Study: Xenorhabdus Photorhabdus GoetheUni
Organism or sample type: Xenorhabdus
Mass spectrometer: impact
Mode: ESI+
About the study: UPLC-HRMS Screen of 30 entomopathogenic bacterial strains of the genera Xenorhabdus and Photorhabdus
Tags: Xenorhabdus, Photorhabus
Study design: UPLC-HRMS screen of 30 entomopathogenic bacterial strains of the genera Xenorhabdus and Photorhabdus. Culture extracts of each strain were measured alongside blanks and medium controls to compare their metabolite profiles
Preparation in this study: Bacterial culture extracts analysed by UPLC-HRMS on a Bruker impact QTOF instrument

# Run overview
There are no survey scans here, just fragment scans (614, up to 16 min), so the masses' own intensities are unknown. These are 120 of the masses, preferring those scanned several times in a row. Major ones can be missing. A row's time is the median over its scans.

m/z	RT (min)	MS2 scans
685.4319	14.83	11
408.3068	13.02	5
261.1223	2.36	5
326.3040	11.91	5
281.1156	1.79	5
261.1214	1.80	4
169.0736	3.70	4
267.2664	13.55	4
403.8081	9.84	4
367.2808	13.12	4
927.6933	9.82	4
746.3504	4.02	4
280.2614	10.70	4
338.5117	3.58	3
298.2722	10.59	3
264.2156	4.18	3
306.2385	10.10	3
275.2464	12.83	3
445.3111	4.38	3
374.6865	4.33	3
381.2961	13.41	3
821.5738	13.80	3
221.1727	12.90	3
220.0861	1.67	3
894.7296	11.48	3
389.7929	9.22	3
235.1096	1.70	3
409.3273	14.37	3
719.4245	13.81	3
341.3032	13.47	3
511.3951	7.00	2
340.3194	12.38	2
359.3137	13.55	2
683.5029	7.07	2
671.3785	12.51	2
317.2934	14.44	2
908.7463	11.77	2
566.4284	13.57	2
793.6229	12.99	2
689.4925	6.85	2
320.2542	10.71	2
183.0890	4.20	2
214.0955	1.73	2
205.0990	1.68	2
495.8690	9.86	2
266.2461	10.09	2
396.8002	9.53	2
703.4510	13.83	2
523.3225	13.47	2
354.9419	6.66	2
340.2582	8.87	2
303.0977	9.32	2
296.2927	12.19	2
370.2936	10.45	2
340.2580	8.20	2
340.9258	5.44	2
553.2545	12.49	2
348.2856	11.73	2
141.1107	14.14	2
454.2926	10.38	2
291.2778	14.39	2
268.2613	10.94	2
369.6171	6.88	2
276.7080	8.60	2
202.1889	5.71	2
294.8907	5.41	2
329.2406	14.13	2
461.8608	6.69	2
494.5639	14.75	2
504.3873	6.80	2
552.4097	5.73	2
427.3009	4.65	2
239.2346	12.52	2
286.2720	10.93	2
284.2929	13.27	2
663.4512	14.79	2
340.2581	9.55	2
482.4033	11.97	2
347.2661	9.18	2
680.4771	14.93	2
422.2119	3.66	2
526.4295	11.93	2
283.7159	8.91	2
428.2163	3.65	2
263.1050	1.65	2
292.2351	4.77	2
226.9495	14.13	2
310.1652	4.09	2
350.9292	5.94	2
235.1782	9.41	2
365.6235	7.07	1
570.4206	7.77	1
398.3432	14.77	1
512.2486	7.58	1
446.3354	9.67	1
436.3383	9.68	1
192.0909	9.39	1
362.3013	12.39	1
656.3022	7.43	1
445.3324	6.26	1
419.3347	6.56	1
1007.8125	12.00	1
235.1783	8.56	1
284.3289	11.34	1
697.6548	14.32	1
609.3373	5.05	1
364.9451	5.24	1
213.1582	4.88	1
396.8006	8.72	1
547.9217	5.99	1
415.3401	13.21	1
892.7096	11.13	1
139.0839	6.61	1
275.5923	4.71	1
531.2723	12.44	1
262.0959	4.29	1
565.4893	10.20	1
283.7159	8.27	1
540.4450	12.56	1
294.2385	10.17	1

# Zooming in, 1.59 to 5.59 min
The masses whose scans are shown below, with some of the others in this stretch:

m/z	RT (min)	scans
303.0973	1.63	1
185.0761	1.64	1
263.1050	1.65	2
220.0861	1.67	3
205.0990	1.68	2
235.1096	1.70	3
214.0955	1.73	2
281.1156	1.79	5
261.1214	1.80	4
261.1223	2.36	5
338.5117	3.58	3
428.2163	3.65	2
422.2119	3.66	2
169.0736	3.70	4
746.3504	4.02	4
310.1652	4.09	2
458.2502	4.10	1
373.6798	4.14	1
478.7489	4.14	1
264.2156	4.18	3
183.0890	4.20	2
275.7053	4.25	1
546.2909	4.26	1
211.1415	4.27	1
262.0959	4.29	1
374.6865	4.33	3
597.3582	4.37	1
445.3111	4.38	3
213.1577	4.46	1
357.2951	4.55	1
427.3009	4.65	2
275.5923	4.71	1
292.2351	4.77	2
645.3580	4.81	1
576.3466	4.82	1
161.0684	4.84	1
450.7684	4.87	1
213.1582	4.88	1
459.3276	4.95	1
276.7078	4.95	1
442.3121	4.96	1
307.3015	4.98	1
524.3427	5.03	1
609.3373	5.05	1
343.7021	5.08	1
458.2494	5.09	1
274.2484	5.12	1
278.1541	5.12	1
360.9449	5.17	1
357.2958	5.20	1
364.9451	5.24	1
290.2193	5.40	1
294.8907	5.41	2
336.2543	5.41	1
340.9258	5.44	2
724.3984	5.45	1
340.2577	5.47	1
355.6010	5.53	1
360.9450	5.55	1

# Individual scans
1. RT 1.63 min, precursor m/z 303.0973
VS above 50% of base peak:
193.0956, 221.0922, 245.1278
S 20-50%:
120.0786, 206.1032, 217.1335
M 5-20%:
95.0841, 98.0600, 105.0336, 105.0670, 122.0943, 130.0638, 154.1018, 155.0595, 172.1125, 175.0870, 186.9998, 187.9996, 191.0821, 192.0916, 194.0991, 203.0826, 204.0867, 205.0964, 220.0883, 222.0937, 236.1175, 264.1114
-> Best ion formula, uncertain: C18H16NaO3+. Another ion of the same compound would help confirm this.

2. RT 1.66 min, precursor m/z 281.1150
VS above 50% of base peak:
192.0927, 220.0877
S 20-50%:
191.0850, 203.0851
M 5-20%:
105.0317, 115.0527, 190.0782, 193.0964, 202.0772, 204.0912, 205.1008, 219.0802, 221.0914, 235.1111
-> [M+H]+ of xenofuranone (C18H16O3); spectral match. COC1=C(c2ccccc2)C(Cc2ccccc2)OC1=O.
Assigned peaks: 235.1111 C17H15O+ (loss of CH2O2) | 219.0802 C16H11O+ (loss of C2H6O2) | 205.1008 C16H13+ (loss of C2H4O3) | 203.0851 C16H11+ (loss of C2H6O3) | 191.0850 C15H11+ (loss of C3H6O3) | 115.0527 C9H7+ (loss of C9H10O3) | 105.0317 C7H5O+ (loss of C11H12O2)

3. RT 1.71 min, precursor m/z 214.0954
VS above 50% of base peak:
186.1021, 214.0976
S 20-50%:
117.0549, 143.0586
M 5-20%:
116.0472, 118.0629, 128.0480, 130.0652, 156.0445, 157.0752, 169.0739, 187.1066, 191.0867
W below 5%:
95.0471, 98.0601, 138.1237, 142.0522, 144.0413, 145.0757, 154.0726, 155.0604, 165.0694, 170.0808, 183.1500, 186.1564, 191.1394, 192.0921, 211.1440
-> Ion C12H12N3O+, likely [M+H]+ of C12H11N3O; structure open. Estimated probability 0.90. Likely class: Indoles and derivatives.
Structure candidates for C12H11N3O [M+H]+, most likely first: 0.12 5-(1H-indol-3-yl)-2,3-dihydro-1H-pyrazin-6-one, O=C1NCCN=C1c1c[nH]c2ccccc12 | 0.05 Cn1cc(O)nc1-c1c[nH]c2ccccc12 (in silico) | 0.83 something else
Assigned peaks: 214.0976 C12H12N3O+ precursor | 186.1021 C11H12N3+ (loss of CO) | 169.0739 C11H9N2+ (loss of CH3NO) | 157.0752 C10H9N2+ (loss of C2H3NO) | 156.0445 C10H6NO+ (loss of C2H6N2) | 155.0604 C10H7N2+ (loss of C2H5NO) | 145.0757 C9H9N2+ (loss of C3H3NO) | 144.0413 C9H6NO+ (loss of C3H6N2) | 143.0586 C9H7N2+ (loss of C3H5NO) | 130.0652 C9H8N+ (loss of C3H4N2O) | 128.0480 C9H6N+ (loss of C3H6N2O) | 118.0629 C8H8N+ (loss of C4H4N2O) | 116.0472 C8H6N+ (loss of C4H6N2O) | 98.0601 C5H8NO+ (loss of C7H4N2)

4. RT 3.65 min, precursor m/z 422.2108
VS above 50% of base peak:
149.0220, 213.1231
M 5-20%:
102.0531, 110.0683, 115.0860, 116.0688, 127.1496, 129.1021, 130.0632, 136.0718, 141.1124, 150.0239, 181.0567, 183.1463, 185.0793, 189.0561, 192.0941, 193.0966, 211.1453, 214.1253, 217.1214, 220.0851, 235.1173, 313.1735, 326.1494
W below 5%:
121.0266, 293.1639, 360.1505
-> Best ion formula, uncertain: C17H32N3O9+. This spectrum alone may not be enough to confirm it. Estimated probability 0.54.
Assigned peaks: 326.1494 C11H24N3O8+ (loss of C6H8O) | 313.1735 C15H25N2O5+ (loss of C2H7NO4) | 235.1173 C10H19O6+ (loss of C7H13N3O3) | 220.0851 C14H10N3+ | 217.1214 C14H17O2+ | 211.1453 C16H19+ | 193.0966 C10H13N2O2+ | 192.0941 C6H14N3O4+ | 185.0793 C9H13O4+ | 183.1463 C10H19N2O+ | 149.0220 C8H5O3+ | 130.0632 C9H8N+ | 121.0266 C7H5O2+ | 116.0688 C5H10NO2+ | 115.0860 C5H11N2O+ | 102.0531 C4H8NO2+

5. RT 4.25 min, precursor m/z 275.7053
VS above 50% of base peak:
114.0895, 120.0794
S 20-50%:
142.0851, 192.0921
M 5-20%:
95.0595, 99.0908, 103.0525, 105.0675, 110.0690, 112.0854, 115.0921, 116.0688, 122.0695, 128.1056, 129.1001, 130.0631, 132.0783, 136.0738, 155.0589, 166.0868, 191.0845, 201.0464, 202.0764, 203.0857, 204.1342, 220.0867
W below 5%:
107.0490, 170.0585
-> No formula scored well. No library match.

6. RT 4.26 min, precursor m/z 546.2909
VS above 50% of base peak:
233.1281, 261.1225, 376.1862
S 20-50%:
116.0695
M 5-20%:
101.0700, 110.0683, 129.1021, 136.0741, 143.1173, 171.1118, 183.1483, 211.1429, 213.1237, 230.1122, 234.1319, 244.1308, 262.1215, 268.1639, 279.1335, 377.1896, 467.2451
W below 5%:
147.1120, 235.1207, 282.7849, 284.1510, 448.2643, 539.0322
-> Ion C27H40N5O7+, likely [M+H]+ of C27H39N5O7; structure open. Estimated probability 0.94. Likely class: Polypeptides.
Structure candidates for C27H39N5O7 [M+H]+, most likely first: 0.09 CC(N)C(=O)NC(C(=O)N1CCCC1C(=O)NC(Cc1ccc(O)cc1)C(=O)N1CCCC1C(=O)O)C(C)C | 0.03 CCC(C)C(NC(=O)CN)C(=O)N1CCCC1C(=O)NC(Cc1ccc(O)cc1)C(=O)N1CCCC1C(=O)O (in silico) | 0.88 something else
Assigned peaks: 262.1215 C18H16NO+ | 244.1308 C15H18NO2+ | 235.1207 C16H15N2+ | 230.1122 C9H16N3O4+ | 211.1429 C11H19N2O2+ | 183.1483 C10H19N2O+ | 171.1118 C8H15N2O2+ | 147.1120 C6H15N2O2+ | 143.1173 C7H15N2O+ | 136.0741 C8H10NO+ | 116.0695 C5H10NO2+ | 101.0700 C4H9N2O+

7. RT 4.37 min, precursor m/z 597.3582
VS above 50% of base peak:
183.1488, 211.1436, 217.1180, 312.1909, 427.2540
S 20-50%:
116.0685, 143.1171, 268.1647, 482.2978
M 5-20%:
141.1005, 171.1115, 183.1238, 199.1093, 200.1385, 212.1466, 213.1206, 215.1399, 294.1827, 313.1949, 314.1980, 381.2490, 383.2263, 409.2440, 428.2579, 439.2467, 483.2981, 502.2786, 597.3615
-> Ion C28H49N6O8+, likely [M+H]+ of C28H48N6O8; structure open. Estimated probability 0.97. Likely class: Polypeptides.
Assigned peaks: 597.3615 C28H49N6O8+ precursor | 502.2786 C22H40N5O8+ (loss of C6H9N) | 482.2978 C23H40N5O6+ (loss of C5H9NO2) | 383.2263 C18H31N4O5+ | 294.1827 C20H24NO+ | 215.1399 C15H19O+ | 213.1206 C10H17N2O3+ | 211.1436 C11H19N2O2+ | 200.1385 C9H18N3O2+ | 199.1093 C14H15O+ | 183.1488 C10H19N2O+ | 171.1115 C8H15N2O2+ | 143.1171 C7H15N2O+ | 141.1005 C7H13N2O+ | 116.0685 C5H10NO2+

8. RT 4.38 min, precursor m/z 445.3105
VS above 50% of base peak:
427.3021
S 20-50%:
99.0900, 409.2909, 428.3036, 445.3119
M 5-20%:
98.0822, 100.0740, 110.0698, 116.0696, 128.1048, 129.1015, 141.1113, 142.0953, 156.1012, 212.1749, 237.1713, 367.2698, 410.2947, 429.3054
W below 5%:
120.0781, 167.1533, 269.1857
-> Composition C20H41N6O5+; not identified further. Another ion of the same compound would help confirm this. Estimated probability 0.93.
Assigned peaks: 445.3119 C20H41N6O5+ precursor | 427.3021 C20H39N6O4+ (loss of H2O) | 409.2909 C20H37N6O3+ (loss of 2 H2O) | 367.2698 C19H35N4O3+ (loss of CH6N2O2) | 237.1713 C12H21N4O+ | 212.1749 C11H22N3O+ | 167.1533 C10H19N2+ | 156.1012 C8H14NO2+ | 142.0953 C6H12N3O+ | 141.1113 C6H13N4+ | 128.1048 C7H14NO+ | 120.0781 C8H10N+ | 116.0696 C5H10NO2+ | 110.0698 C5H8N3+ | 100.0740 C5H10NO+ | 99.0900 C5H11N2+

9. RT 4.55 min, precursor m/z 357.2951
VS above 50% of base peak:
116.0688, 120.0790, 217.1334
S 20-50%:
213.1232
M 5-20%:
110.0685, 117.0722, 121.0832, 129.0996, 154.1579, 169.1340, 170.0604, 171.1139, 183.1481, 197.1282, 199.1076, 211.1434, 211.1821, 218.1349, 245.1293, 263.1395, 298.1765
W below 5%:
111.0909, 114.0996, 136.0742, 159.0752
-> Small ions: 154.1579 C10H20N+, 116.0688 C5H10NO2+. No formula scored well. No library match.

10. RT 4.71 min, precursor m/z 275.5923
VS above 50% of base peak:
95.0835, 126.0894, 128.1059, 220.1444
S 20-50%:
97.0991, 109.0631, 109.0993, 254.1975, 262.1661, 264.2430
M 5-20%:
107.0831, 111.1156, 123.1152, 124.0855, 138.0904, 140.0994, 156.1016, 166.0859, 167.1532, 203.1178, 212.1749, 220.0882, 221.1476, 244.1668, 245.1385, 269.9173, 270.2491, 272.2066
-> No formula scored well. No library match.

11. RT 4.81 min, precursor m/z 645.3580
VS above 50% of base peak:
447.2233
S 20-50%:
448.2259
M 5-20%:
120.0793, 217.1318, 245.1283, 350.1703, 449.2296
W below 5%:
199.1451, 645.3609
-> Ion C32H49N6O8+, likely [M+H]+ of C32H48N6O8; structure open. Estimated probability 1.00. Likely class: Polypeptides.
Structure candidates for C32H48N6O8 [M+H]+, most likely first: 0.09 CC(C)C(N)C(=O)NC(C(=O)N1CCCC1C(=O)N1CCCC1C(=O)NC(Cc1ccccc1)C(=O)NC(CO)C(=O)O)C(C)C (in silico) | 0.05 CCC(N)C(=O)NC(C(=O)N1CCCC1C(=O)N1CCCC1C(=O)NC(Cc1ccccc1)C(=O)NC(CO)C(=O)O)C(C)CC (in silico) | 0.86 something else
Assigned peaks: 645.3609 C32H49N6O8+ precursor | 447.2233 C22H31N4O6+ (loss of C10H18N2O2) | 217.1318 C13H17N2O+ | 199.1451 C15H19+ | 120.0793 C8H10N+

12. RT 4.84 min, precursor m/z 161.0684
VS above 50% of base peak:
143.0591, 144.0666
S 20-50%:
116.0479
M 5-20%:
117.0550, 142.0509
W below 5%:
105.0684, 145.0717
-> Best ion formula, uncertain: C7H10N2NaO+. Another ion of the same compound would help confirm this.

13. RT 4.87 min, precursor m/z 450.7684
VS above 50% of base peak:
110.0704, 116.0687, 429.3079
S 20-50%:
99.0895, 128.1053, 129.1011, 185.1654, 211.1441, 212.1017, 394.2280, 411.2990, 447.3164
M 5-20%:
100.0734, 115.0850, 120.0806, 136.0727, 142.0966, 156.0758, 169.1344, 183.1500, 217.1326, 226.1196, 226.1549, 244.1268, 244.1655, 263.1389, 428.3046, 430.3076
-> Small ions: 116.0687 C5H10NO2+, 115.0850 C5H11N2O+, 99.0895 C5H11N2+. No formula scored well. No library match.

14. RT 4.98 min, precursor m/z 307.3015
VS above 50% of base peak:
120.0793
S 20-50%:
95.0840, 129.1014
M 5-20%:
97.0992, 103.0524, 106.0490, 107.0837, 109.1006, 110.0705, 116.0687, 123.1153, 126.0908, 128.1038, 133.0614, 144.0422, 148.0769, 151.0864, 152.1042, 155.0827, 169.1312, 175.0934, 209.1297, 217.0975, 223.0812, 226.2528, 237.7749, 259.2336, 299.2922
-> Small ions: 109.1006 C8H13+, 97.0992 C7H13+. No formula scored well. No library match.

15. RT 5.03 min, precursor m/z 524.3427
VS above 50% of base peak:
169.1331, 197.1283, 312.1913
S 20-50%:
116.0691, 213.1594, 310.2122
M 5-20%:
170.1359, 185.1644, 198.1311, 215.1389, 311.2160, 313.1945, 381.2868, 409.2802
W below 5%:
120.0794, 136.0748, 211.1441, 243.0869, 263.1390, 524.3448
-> Ion C26H46N5O6+, likely [M+H]+ of C26H45N5O6; structure open. Estimated probability 0.98. Likely class: Polypeptides.
Structure candidates for C26H45N5O6 [M+H]+, most likely first: 0.45 CC(C)CC(NC(=O)C(N)C(C)C)C(=O)N1CCCC1C(=O)NC(C(=O)N1CCCC1C(=O)O)C(C)C | 0.05 CCC(C)C(NC(=O)C(N)C(C)C)C(=O)N1CCCC1C(=O)NC(C(=O)N1CCCC1C(=O)O)C(C)C (in silico) | 0.50 something else
Assigned peaks: 524.3448 C26H46N5O6+ precursor | 381.2868 C25H37N2O+ | 312.1913 C15H26N3O4+ | 310.2122 C16H28N3O3+ | 197.1283 C10H17N2O2+ | 185.1644 C10H21N2O+ | 169.1331 C9H17N2O+ | 136.0748 C8H10NO+ | 120.0794 C8H10N+ | 116.0691 C5H10NO2+

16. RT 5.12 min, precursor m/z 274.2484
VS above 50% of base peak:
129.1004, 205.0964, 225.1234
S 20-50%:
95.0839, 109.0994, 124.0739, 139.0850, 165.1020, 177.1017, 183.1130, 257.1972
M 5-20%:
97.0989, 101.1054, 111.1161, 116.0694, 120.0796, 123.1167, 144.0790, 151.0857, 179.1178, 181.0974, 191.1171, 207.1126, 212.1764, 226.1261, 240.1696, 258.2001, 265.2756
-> Small ions: 123.1167 C9H15+, 116.0694 C5H10NO2+, 111.1161 C8H15+, 101.1054 C5H13N2+, 97.0989 C7H13+. No formula scored well. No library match.

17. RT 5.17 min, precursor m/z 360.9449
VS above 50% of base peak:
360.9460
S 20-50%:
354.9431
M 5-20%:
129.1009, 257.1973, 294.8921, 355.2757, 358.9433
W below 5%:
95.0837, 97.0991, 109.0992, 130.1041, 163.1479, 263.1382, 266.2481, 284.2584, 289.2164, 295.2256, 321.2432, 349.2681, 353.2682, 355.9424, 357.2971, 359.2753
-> Small ions: 97.0991 C7H13+. No formula scored well. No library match.

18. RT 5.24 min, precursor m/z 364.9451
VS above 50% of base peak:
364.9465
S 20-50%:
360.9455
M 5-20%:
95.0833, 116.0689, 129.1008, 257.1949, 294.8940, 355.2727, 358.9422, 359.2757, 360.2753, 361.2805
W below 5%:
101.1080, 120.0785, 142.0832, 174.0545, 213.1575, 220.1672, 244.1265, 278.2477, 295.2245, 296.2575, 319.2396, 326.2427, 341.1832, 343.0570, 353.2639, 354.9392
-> Small ions: 116.0689 C5H10NO2+, 101.1080 C5H13N2+. No formula scored well. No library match.

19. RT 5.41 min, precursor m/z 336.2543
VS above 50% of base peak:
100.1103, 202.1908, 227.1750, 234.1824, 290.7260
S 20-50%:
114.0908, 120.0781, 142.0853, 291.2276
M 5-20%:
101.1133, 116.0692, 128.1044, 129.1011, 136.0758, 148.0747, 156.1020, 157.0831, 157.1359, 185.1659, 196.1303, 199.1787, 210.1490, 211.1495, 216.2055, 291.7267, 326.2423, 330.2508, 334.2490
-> Tentatively Oxeladin, CCN(CC)CCOCCOC(=O)C(CC)(CC)c1ccccc1 (C20H33NO3, [M+H]+). Estimated probability 0.61.
Structure candidates for C20H33NO3 [M+H]+, most likely first: 0.61 Oxeladin, CCN(CC)CCOCCOC(=O)C(CC)(CC)c1ccccc1 | 0.39 something else
Assigned peaks: 291.2276 C19H31O2+ (loss of CH3NO) | 234.1824 C15H24NO+ (loss of C5H10O2) | 227.1750 C17H23+ | 210.1490 C12H20NO2+ (loss of C8H14O) | 196.1303 C11H18NO2+ (loss of C9H16O) | 157.0831 C8H13O3+ (loss of C12H21N) | 156.1020 C8H14NO2+ (loss of C12H20O) | 148.0747 C9H10NO+ (loss of C11H24O2) | 142.0853 C7H12NO2+ (loss of C13H22O) | 136.0758 C8H10NO+ | 128.1044 C7H14NO+ | 120.0781 C8H10N+ | 116.0692 C5H10NO2+ | 114.0908 C6H12NO+ | 100.1103 C6H14N+

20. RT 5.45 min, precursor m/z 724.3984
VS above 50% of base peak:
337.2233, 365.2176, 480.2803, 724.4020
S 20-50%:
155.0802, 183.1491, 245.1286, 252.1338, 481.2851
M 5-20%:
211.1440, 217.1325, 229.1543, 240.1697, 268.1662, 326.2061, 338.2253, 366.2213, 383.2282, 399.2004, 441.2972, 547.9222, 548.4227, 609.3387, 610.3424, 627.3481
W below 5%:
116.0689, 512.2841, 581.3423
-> Ion C37H54N7O8+, likely [M+H]+ of C37H53N7O8; structure open. Estimated probability 0.99. Likely class: Polypeptides.
Structure candidates for C37H53N7O8 [M+H]+, most likely first: 0.15 CCC(C)C(NC(=O)C1CCCN1C(=O)CNC(=O)C1CCCN1C(=O)C(Cc1ccccc1)NC(=O)C1CCCN1)C(=O)N1CCCC1C(=O)O (in silico) | 0.03 CC(C)CC(NC(=O)C1CCCN1C(=O)CNC(=O)C1CCCN1C(=O)C(Cc1ccccc1)NC(=O)C1CCCN1)C(=O)N1CCCC1C(=O)O (in silico) | 0.82 something else
Assigned peaks: 724.4020 C37H54N7O8+ precursor | 627.3481 C32H47N6O7+ (loss of C5H7NO) | 548.4227 C34H54N5O+ (loss of C3N2O7) | 268.1662 C18H22NO+ | 217.1325 C13H17N2O+ | 183.1491 C10H19N2O+ | 155.0802 C7H11N2O2+ | 116.0689 C5H10NO2+

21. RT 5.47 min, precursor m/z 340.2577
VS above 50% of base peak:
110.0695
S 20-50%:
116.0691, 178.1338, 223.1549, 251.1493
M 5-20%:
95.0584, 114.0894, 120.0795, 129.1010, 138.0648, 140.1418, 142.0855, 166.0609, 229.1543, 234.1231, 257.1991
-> Small ions: 140.1418 C9H18N+, 116.0691 C5H10NO2+. Tentative formulas, best first: C18H34N3O3+, score 0.25. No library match.

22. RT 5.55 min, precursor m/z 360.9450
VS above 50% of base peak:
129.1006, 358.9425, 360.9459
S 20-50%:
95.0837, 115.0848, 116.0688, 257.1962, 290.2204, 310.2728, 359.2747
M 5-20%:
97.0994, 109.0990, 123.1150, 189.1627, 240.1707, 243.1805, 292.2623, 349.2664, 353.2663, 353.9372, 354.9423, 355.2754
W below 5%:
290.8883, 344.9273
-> Small ions: 116.0688 C5H10NO2+, 115.0848 C5H11N2O+, 97.0994 C7H13+. No formula scored well. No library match.

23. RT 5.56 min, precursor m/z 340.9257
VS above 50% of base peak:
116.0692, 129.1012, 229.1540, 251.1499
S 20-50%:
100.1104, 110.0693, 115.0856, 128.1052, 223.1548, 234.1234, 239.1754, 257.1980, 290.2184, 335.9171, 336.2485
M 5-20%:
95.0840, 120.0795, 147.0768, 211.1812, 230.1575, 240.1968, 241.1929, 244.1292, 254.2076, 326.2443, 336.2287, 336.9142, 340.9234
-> Small ions: 116.0692 C5H10NO2+, 115.0856 C5H11N2O+, 100.1104 C6H14N+. No formula scored well. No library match.

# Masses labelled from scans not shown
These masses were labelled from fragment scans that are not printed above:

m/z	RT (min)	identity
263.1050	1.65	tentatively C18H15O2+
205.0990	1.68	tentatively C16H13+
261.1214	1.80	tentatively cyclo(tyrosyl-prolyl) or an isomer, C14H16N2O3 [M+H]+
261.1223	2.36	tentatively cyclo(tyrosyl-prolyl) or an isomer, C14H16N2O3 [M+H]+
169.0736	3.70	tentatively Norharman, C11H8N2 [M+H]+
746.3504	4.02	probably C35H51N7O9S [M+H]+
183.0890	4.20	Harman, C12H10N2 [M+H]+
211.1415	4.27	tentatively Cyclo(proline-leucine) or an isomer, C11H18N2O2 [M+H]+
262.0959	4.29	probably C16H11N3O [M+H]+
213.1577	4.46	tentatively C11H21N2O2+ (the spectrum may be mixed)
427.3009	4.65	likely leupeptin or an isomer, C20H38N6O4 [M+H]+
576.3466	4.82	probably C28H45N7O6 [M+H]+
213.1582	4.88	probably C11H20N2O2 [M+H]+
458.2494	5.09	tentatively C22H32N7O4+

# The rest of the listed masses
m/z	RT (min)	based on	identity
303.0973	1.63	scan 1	tentatively C18H16NaO3+
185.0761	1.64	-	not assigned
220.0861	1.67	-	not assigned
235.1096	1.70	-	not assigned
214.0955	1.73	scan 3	probably C12H11N3O [M+H]+
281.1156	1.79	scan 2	putatively xenofuranone, C18H16O3 [M+H]+
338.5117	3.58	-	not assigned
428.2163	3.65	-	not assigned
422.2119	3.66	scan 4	tentatively C17H32N3O9+
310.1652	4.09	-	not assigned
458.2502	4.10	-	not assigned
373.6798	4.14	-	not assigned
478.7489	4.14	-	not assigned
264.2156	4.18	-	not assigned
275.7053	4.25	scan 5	not assigned
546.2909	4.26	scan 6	probably C27H39N5O7 [M+H]+
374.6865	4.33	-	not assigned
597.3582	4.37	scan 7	probably C28H48N6O8 [M+H]+
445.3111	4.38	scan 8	probably C20H41N6O5+
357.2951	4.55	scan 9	not assigned
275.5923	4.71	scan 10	not assigned
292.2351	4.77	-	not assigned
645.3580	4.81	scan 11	probably C32H48N6O8 [M+H]+
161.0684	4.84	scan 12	tentatively C7H10N2NaO+
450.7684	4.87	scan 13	not assigned
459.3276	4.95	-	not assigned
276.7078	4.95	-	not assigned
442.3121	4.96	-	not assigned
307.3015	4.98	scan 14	not assigned
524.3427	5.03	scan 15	probably C26H45N5O6 [M+H]+
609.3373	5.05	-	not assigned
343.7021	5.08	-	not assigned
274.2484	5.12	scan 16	not assigned
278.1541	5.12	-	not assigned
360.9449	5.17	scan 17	not assigned
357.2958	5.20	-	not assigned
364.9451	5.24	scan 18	not assigned
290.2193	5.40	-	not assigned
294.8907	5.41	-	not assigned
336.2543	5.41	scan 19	tentatively Oxeladin, C20H33NO3 [M+H]+
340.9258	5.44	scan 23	not assigned
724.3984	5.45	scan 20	probably C37H53N7O8 [M+H]+
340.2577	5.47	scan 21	not assigned
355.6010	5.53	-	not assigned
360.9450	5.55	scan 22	not assigned